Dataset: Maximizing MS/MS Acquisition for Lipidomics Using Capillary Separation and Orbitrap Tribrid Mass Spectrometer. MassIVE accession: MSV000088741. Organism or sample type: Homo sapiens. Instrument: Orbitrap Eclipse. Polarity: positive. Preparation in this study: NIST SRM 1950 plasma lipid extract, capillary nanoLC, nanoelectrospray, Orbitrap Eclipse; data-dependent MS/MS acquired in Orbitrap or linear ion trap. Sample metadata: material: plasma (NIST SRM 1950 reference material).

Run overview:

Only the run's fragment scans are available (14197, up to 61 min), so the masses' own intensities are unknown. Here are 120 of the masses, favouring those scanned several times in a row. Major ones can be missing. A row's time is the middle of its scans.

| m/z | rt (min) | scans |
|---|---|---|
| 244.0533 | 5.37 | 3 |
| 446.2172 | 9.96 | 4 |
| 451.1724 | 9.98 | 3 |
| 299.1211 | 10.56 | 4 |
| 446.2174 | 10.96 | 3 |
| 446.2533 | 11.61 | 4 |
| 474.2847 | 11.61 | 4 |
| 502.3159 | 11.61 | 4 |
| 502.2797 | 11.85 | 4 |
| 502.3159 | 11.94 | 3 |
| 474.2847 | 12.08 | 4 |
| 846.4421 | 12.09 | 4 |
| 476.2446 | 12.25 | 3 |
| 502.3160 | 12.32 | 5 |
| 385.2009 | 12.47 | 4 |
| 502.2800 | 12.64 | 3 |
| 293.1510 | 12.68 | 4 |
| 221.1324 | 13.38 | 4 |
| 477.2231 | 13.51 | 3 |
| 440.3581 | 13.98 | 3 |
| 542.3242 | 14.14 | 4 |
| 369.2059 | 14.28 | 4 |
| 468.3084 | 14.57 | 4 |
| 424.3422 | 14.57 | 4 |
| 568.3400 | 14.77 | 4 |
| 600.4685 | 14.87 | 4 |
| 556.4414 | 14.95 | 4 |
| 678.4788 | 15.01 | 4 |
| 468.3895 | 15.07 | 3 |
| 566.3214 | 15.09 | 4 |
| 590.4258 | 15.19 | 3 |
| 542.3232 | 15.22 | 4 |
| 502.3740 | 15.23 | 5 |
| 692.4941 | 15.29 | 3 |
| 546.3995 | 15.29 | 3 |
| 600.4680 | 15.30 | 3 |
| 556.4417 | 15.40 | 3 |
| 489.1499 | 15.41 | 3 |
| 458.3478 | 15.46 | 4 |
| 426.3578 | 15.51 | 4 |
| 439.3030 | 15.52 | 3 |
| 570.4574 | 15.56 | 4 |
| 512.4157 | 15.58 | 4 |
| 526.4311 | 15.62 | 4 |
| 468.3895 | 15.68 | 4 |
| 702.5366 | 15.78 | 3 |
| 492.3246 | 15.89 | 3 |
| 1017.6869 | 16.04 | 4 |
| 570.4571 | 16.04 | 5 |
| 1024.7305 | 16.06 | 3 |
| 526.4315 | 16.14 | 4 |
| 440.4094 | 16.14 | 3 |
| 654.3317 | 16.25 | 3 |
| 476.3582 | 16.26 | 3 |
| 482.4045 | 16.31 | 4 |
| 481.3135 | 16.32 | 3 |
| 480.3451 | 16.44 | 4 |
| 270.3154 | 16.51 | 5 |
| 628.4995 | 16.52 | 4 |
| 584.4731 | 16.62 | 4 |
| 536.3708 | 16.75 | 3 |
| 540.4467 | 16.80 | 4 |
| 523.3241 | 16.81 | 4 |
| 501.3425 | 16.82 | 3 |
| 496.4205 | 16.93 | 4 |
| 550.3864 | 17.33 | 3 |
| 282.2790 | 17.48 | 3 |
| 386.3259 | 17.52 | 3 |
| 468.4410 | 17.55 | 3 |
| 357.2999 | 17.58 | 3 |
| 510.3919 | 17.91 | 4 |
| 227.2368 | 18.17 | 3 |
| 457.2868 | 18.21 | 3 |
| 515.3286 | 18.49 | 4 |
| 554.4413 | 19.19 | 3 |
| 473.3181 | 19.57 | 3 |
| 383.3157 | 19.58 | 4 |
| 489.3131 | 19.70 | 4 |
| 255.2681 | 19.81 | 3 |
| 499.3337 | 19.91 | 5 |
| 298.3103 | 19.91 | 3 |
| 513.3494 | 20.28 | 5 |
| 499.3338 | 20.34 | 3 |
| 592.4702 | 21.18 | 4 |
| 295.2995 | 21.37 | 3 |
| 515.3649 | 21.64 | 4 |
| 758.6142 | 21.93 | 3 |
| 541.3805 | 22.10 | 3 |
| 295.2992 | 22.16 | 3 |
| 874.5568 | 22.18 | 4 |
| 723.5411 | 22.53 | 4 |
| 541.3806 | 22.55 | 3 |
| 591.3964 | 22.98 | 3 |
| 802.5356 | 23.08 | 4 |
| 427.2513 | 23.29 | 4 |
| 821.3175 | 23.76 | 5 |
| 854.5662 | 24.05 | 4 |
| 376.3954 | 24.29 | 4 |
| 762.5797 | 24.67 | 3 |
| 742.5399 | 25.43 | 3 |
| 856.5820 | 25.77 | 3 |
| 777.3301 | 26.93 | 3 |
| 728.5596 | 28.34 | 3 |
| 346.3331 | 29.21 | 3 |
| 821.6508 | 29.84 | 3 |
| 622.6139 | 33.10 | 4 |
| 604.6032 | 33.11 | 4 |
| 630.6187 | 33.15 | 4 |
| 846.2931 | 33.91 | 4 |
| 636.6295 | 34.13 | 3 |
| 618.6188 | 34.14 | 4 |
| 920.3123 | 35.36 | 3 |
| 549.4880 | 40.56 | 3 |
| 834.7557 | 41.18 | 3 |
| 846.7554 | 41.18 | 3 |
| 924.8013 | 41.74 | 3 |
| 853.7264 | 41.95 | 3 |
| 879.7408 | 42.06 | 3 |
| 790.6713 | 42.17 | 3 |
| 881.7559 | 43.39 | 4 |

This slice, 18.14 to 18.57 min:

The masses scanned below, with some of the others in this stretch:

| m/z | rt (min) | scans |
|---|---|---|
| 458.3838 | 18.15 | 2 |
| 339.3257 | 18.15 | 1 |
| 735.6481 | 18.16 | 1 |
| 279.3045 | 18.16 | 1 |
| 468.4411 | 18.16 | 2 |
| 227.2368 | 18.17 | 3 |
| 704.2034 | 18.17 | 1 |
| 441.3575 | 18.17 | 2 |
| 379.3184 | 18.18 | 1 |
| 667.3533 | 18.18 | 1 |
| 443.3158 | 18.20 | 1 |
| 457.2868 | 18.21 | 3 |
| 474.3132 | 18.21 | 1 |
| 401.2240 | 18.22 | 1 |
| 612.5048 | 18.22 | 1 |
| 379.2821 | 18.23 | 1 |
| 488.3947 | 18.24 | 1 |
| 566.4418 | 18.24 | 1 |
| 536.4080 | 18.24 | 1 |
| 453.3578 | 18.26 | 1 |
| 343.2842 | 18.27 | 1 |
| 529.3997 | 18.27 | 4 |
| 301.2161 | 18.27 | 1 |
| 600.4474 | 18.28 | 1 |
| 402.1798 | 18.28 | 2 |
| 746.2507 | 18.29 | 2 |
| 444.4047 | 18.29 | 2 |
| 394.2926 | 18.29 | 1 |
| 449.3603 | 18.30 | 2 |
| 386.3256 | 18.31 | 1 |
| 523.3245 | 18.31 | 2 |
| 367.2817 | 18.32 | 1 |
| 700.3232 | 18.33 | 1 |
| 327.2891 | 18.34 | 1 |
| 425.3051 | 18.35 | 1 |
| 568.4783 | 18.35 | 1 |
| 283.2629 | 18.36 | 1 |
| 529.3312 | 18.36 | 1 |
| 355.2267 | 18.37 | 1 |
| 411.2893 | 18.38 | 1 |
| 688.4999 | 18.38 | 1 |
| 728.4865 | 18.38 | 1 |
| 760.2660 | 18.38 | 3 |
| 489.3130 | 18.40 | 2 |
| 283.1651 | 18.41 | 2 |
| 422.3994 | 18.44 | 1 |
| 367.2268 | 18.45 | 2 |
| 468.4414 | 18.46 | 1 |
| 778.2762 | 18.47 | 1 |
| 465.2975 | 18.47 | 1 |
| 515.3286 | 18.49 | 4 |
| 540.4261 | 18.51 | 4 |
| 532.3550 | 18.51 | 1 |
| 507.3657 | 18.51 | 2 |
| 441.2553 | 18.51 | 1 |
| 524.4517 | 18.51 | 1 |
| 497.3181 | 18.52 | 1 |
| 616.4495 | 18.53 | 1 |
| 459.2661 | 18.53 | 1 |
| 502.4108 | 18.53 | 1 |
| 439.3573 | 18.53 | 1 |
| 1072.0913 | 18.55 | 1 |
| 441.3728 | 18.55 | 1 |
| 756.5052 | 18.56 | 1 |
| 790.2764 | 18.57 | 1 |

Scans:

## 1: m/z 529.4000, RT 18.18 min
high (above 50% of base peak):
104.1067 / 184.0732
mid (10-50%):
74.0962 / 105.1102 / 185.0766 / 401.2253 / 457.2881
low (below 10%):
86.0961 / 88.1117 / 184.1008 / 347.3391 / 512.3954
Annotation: Low-mass fragments fit 104.1067 C5H14NO+, 88.1117 C5H14N+, 86.0961 C5H12N+, 74.0962 C4H12N+. Possible markers: 104.1067 (choline). Ranked ion formulas (unconfirmed): C32H53N2O4+ 0.37.

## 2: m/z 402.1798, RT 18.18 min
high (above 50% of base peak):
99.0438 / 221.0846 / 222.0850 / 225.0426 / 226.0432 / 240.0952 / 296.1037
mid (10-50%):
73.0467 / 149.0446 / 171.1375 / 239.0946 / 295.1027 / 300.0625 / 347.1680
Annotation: Low-mass fragments fit 171.1375 C10H19O2+, 99.0438 C5H7O2+.

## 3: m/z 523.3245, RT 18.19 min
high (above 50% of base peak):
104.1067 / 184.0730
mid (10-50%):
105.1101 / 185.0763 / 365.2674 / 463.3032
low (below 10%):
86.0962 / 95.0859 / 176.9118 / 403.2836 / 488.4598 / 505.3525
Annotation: Mass differences fit C2H4O2 to 463.3032. Low-mass fragments fit 104.1067 C5H14NO+, 86.0962 C5H12N+. Possible markers: 104.1067 (choline).

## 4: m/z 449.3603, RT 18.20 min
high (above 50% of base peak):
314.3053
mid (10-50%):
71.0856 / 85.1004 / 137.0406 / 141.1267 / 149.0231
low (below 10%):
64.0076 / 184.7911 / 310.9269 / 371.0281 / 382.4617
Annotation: Composition C26H50NaO4+; not identified further. This ion alone may not settle the call. Much of the strong signal is not assigned to this ion.

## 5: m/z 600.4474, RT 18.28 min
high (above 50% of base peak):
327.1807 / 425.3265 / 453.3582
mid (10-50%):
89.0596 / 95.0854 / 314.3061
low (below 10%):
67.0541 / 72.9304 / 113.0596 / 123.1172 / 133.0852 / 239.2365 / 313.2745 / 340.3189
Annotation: Low-mass fragments fit 133.0852 C6H13O3+, 113.0596 C6H9O2+, 95.0854 C7H11+, 89.0596 C4H9O2+, 67.0541 C5H7+.

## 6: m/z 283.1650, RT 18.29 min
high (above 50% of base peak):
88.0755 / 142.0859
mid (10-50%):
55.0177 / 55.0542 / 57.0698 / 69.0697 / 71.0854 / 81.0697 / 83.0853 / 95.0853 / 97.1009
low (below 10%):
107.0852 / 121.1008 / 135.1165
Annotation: Possibly a dimer of the ion at 142.0859. Ranked ion formulas (unconfirmed): C14H23N2O4+ 0.75. The first would be C14H22N2O4 as [M+H]+. Assuming C14H23N2O4+: fragments: 142.0859 C7H12NO2+, 135.1165 C10H15+, 121.1008 C9H13+, 107.0852 C8H11+, 97.1009 C7H13+, 95.0853 C7H11+, 88.0755 C4H10NO+, 83.0853 C6H11+, 81.0697 C6H9+, 71.0854 C5H11+, 69.0697 C5H9+, 57.0698 C4H9+, 55.0542 C4H7+, 55.0177 C3H3O+.

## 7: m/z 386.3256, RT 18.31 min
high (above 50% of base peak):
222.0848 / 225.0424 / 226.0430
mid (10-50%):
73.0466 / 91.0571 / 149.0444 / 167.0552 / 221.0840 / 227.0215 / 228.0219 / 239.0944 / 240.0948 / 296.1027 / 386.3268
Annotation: Low-mass fragments fit 149.0444 C5H9O5+.

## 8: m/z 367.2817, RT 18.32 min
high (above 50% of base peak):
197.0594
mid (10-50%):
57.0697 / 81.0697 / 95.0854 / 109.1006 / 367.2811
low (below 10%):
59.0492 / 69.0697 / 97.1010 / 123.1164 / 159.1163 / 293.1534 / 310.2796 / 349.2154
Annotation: Low-mass fragments fit 159.1163 C12H15+, 123.1164 C9H15+, 109.1006 C8H13+, 97.1010 C7H13+, 95.0854 C7H11+, 81.0697 C6H9+, 69.0697 C5H9+, 59.0492 C3H7O+, 57.0697 C4H9+. Ranked ion formulas (unconfirmed): C20H40NaO4+ 0.09.

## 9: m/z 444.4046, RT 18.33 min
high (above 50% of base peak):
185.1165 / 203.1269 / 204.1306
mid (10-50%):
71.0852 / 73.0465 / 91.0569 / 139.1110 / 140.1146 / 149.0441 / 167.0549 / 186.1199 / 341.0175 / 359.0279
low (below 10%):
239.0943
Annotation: Ion C26H54NO4+, likely [M+NH4]+ of C26H50O4; structure open. Much of the strong signal is not assigned to this ion.

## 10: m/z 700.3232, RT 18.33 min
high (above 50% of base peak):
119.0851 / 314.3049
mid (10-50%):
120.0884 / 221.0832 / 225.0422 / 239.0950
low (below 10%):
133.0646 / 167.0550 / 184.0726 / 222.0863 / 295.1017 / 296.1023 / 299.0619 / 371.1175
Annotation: Low-mass fragments fit 119.0851 C9H11+. Ranked ion formulas (unconfirmed): C39H46N3O9+ 0.09.

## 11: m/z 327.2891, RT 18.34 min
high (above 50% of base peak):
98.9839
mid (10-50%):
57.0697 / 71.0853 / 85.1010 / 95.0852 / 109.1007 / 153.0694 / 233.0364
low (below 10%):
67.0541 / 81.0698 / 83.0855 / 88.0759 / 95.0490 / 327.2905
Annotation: Ion formula probably C20H39O3+.

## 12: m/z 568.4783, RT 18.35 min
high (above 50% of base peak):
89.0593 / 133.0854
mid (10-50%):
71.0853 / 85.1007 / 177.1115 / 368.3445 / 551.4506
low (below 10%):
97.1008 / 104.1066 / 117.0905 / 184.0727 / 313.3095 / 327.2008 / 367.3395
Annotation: Tentatively CCCCCCCCCCCCCCCCOCCOCCOCCOCCOCCOCCOCCO or a related isomer (C30H62O8, [M+NH4]+). (p = 0.68). Class: Organooxygen compounds.
Assigned peaks: 71.0853: C5H11+; 85.1007: C6H13+; 97.1008: C7H13+; 117.0905: C6H13O2+; 327.2008: C14H31O8+; 551.4506: C30H63O8+

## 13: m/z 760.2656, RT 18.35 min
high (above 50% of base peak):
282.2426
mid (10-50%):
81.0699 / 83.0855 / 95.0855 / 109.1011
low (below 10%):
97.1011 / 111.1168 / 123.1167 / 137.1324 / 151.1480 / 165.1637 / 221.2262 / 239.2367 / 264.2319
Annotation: Low-mass fragments fit 123.1167 C9H15+, 109.1011 C8H13+, 97.1011 C7H13+, 95.0855 C7H11+, 83.0855 C6H11+, 81.0699 C6H9+.

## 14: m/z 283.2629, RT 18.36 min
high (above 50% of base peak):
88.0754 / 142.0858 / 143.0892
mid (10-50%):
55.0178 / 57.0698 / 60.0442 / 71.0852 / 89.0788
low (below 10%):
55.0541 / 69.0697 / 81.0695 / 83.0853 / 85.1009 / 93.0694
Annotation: Ion formula probably C18H35O2+. This ion alone may not settle the call. Much of the strong signal is not assigned to this ion.

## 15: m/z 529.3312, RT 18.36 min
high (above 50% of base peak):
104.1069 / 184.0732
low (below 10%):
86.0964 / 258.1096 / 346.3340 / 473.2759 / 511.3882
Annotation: Low-mass fragments fit 104.1069 C5H14NO+. Possible markers: 104.1069 (choline). Ranked ion formulas (unconfirmed): C27H49N2O6S+ 0.22.

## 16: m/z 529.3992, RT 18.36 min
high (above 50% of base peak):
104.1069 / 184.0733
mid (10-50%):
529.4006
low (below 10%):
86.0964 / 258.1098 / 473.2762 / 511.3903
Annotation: Low-mass fragments fit 104.1069 C5H14NO+. Possible markers: 104.1069 (choline). Ranked ion formulas (unconfirmed): C25H58N2O7P+ 0.11.

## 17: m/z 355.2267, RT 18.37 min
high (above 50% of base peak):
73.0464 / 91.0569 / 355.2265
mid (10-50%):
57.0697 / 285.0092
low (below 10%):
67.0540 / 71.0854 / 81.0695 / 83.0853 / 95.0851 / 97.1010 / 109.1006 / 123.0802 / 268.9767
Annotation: Low-mass fragments fit 123.0802 C8H11O+, 109.1006 C8H13+, 97.1010 C7H13+, 95.0851 C7H11+, 83.0853 C6H11+, 81.0695 C6H9+, 71.0854 C5H11+, 67.0540 C5H7+, 57.0697 C4H9+.

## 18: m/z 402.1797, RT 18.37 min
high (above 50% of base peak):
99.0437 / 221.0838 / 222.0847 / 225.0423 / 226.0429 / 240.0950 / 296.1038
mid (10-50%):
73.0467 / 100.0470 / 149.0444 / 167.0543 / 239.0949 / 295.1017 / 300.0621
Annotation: Low-mass fragments fit 149.0444 C5H9O5+, 99.0437 C5H7O2+.

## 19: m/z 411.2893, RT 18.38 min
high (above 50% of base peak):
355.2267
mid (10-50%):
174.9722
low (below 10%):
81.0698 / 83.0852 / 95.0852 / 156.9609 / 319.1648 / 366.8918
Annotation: Ion formula probably C27H39O3+. (p = 0.79).
Assigned peaks: 81.0698: C6H9+; 83.0852: C6H11+; 95.0852: C7H11+; 355.2267: C23H31O3+

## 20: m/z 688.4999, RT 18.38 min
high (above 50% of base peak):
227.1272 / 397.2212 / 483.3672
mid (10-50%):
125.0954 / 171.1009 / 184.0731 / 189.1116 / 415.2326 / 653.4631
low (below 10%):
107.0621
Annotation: Ion formula probably C37H70NO10+.
Assigned peaks: 125.0954: C8H13O+; 171.1009: C9H15O3+; 189.1116: C9H17O4+; 227.1272: C12H19O4+; 415.2326: C21H35O8+; 483.3672: C28H51O6+

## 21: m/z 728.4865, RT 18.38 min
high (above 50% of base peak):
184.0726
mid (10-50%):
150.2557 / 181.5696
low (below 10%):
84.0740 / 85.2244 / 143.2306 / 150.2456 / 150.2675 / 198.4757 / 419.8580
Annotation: Ion C39H71NO9P+, likely [M+H]+ of C39H70NO9P; structure open. (p = 0.81).
Assigned peaks: 184.0726: C5H15NO4P+

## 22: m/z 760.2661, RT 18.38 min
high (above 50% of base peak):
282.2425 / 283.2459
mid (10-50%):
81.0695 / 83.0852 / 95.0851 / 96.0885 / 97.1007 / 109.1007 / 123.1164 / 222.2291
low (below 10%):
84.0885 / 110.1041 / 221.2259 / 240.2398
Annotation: Ion formula probably C33H46NO19+. This scan alone may not settle the call. (p = 0.88).
Assigned peaks: 81.0695: C6H9+; 83.0852: C6H11+; 95.0851: C7H11+; 97.1007: C7H13+; 109.1007: C8H13+; 123.1164: C9H15+; 221.2259: C16H29+; 282.2425: C17H32NO2+

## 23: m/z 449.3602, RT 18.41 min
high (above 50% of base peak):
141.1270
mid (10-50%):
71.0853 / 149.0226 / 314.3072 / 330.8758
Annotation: Ion C26H50NaO4+, likely [M+Na]+ of C26H50O4; structure open. (p = 0.88). Class: Fatty Acyls. This ion alone may not settle the call.
Assigned peaks: 71.0853: C5H11+; 141.1270: C9H17O+

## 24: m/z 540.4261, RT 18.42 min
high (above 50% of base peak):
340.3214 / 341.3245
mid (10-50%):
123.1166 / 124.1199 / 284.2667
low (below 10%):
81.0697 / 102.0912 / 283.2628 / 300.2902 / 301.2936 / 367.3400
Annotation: Composition C31H58NO6+; not identified further. This scan alone may not settle the call.

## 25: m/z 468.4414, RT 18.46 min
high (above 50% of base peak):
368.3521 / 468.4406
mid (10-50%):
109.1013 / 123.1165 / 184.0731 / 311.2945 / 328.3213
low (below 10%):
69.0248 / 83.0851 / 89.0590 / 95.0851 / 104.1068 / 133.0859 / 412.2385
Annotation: [M+H]+ of C29H57NO3; probably CCCCCCCCCCCCCCCCCC(=O)OCCN1C(C)(C)CC(O)CC1(C)C or a near isomer. (p = 0.71).
Assigned peaks: 83.0851: C6H11+; 95.0851: C7H11+; 104.1068: C5H14NO+; 109.1013: C8H13+; 123.1165: C9H15+; 311.2945: C20H39O2+; 328.3213: C20H42NO2+; 368.3521: C23H46NO2+; 468.4406: C29H58NO3+ (precursor)

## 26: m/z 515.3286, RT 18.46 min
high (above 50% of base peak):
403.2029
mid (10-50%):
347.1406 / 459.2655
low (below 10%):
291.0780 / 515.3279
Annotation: Ion C31H48O4P+, likely [M+H]+ of C31H47O4P; structure open. (p = 0.85).
Assigned peaks: 291.0780: C15H16O4P+; 347.1406: C19H24O4P+; 403.2029: C23H32O4P+; 459.2655: C27H40O4P+; 515.3279: C31H48O4P+ (precursor)

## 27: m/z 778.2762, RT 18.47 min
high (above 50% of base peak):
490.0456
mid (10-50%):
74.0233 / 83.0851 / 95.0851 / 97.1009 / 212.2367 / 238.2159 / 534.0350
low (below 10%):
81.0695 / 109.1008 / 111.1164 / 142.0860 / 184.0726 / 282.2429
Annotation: Low-mass fragments fit 142.0860 C7H12NO2+, 111.1164 C8H15+, 109.1008 C8H13+, 97.1009 C7H13+, 95.0851 C7H11+, 83.0851 C6H11+, 81.0695 C6H9+, 74.0233 C2H4NO2+.

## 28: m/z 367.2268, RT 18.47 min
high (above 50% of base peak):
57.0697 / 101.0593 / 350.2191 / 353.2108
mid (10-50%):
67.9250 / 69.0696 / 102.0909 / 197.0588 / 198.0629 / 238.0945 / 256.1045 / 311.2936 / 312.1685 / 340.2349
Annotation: Ion formula probably C24H31O3+. (p = 0.62).
Assigned peaks: 57.0697: C4H9+; 69.0696: C5H9+; 101.0593: C5H9O2+; 197.0588: C13H9O2+; 353.2108: C23H29O3+

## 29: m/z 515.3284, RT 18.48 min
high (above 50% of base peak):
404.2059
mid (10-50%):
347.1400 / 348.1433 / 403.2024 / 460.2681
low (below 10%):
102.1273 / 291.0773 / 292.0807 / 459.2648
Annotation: Ion formula probably C31H48O4P+. This scan alone may not settle the call. Much of the strong signal is not assigned to this ion.

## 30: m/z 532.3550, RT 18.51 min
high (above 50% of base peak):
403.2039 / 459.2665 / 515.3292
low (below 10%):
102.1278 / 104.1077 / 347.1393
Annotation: Appears at about the same time as scan 26, and the two masses fit one molecule, C31H47O4P, as [M+H]+ there and [M+NH4]+ here. That would make the ion C31H51NO4P+.

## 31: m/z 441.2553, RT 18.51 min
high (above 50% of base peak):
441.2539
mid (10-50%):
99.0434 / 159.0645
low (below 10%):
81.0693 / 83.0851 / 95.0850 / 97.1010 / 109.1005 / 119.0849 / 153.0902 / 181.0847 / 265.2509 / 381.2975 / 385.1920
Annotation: Mass differences fit C4H8 to 385.1920. Low-mass fragments fit 119.0849 C9H11+, 109.1005 C8H13+, 99.0434 C5H7O2+, 97.1010 C7H13+, 95.0850 C7H11+, 83.0851 C6H11+, 81.0693 C6H9+.

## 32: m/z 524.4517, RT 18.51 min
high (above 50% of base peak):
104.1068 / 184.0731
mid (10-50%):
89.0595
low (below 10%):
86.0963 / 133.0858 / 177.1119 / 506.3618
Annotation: Low-mass fragments fit 133.0858 C6H13O3+, 104.1068 C5H14NO+, 89.0595 C4H9O2+. Possible markers: 104.1068 (choline).

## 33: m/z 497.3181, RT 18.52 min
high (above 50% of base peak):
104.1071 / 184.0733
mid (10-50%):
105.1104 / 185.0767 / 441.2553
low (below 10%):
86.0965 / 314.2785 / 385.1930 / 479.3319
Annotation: Mass differences fit C4H8 to 441.2553. Low-mass fragments fit 104.1071 C5H14NO+, 86.0965 C5H12N+. Possible markers: 104.1071 (choline).

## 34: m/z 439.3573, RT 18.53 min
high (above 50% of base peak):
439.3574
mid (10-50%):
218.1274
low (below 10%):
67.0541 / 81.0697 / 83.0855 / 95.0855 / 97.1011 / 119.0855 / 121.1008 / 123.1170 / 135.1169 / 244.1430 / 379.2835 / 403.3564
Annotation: Ion formula probably C30H47O2+. (p = 0.59).
Assigned peaks: 67.0541: C5H7+; 81.0697: C6H9+; 83.0855: C6H11+; 95.0855: C7H11+; 97.1011: C7H13+; 119.0855: C9H11+; 121.1008: C9H13+; 123.1170: C9H15+; 135.1169: C10H15+; 439.3574: C30H47O2+ (precursor)

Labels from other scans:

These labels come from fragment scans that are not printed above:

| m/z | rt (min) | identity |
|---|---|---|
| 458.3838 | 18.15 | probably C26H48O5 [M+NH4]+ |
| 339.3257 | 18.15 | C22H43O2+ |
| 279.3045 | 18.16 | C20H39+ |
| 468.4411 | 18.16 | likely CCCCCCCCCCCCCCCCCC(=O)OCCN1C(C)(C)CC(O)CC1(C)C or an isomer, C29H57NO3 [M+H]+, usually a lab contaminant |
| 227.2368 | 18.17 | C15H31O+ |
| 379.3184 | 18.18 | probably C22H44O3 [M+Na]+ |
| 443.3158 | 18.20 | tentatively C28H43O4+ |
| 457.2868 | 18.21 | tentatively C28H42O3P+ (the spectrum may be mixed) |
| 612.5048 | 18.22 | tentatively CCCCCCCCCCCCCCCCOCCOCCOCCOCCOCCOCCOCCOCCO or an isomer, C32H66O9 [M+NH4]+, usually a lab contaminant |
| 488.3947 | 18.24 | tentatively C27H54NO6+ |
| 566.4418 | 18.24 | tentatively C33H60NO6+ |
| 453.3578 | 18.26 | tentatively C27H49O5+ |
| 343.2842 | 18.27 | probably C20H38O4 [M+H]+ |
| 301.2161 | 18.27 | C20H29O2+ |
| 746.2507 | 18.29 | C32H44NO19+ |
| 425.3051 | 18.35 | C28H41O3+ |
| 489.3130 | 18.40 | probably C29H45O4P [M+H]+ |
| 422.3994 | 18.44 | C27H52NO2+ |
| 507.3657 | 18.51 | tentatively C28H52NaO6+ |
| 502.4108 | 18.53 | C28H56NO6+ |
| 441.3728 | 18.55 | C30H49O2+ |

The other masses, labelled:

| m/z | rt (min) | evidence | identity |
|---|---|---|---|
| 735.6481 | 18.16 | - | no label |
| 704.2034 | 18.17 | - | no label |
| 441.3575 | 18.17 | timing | probably [M+H]+ of the molecule that gives 458.3838 (C26H48O5) |
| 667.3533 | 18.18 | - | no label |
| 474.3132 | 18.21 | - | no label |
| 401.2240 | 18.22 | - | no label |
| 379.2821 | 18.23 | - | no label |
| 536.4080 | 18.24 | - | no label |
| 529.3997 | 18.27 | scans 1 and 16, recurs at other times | no label (perhaps background, or a peak's tail) |
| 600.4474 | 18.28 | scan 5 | no label |
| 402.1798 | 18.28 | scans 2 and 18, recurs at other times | no label (perhaps background, or a peak's tail) |
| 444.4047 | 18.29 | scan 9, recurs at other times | probably C26H50O4 [M+NH4]+ (the spectrum may be mixed) (perhaps background, or a peak's tail) |
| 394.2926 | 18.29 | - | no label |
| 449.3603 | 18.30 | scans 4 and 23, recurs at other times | probably C26H50O4 [M+Na]+ (perhaps background, or a peak's tail) |
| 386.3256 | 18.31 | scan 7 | no label |
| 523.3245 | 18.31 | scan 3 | no label |
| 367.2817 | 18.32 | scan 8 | no label |
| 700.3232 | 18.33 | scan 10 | no label |
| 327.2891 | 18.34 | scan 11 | tentatively C20H39O3+ |
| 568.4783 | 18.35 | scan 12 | tentatively CCCCCCCCCCCCCCCCOCCOCCOCCOCCOCCOCCOCCO or an isomer, C30H62O8 [M+NH4]+, usually a lab contaminant |
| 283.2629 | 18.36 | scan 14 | tentatively C18H35O2+ (the spectrum may be mixed) |
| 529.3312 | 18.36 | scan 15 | no label |
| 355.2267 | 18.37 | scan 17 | no label |
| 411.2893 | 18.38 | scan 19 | tentatively C27H39O3+ |
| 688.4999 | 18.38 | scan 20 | tentatively C37H70NO10+ |
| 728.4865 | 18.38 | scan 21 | probably C39H70NO9P [M+H]+ |
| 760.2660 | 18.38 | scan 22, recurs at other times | tentatively C33H46NO19+ (perhaps background, or a peak's tail) |
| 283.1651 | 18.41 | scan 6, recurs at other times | no label (perhaps background, or a peak's tail) |
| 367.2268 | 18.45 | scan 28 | tentatively C24H31O3+ |
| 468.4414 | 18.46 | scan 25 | likely CCCCCCCCCCCCCCCCCC(=O)OCCN1C(C)(C)CC(O)CC1(C)C or an isomer, C29H57NO3 [M+H]+, usually a lab contaminant |
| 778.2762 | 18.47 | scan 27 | no label |
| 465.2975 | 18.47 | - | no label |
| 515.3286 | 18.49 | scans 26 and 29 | probably C31H47O4P [M+H]+ |
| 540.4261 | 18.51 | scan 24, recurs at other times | probably C31H58NO6+ (perhaps background, or a peak's tail) |
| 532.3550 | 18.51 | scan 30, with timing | probably [M+NH4]+ of the molecule that gives 515.3286 (C31H47O4P) |
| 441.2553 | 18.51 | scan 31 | no label |
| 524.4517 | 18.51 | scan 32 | no label |
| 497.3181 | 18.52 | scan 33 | no label |
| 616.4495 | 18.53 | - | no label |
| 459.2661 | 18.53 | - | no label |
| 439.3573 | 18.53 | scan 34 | tentatively C30H47O2+ |
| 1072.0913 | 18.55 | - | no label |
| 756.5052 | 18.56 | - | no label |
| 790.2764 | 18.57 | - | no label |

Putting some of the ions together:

- At 18.15 min, 2 masses probably come from one molecule, C26H48O5: 458.3838 [M+NH4]+ and 441.3575 [M+H]+.
- At 18.49 min, 2 masses probably come from one molecule, C31H47O4P: 515.3286 [M+H]+ and 532.3550 [M+NH4]+.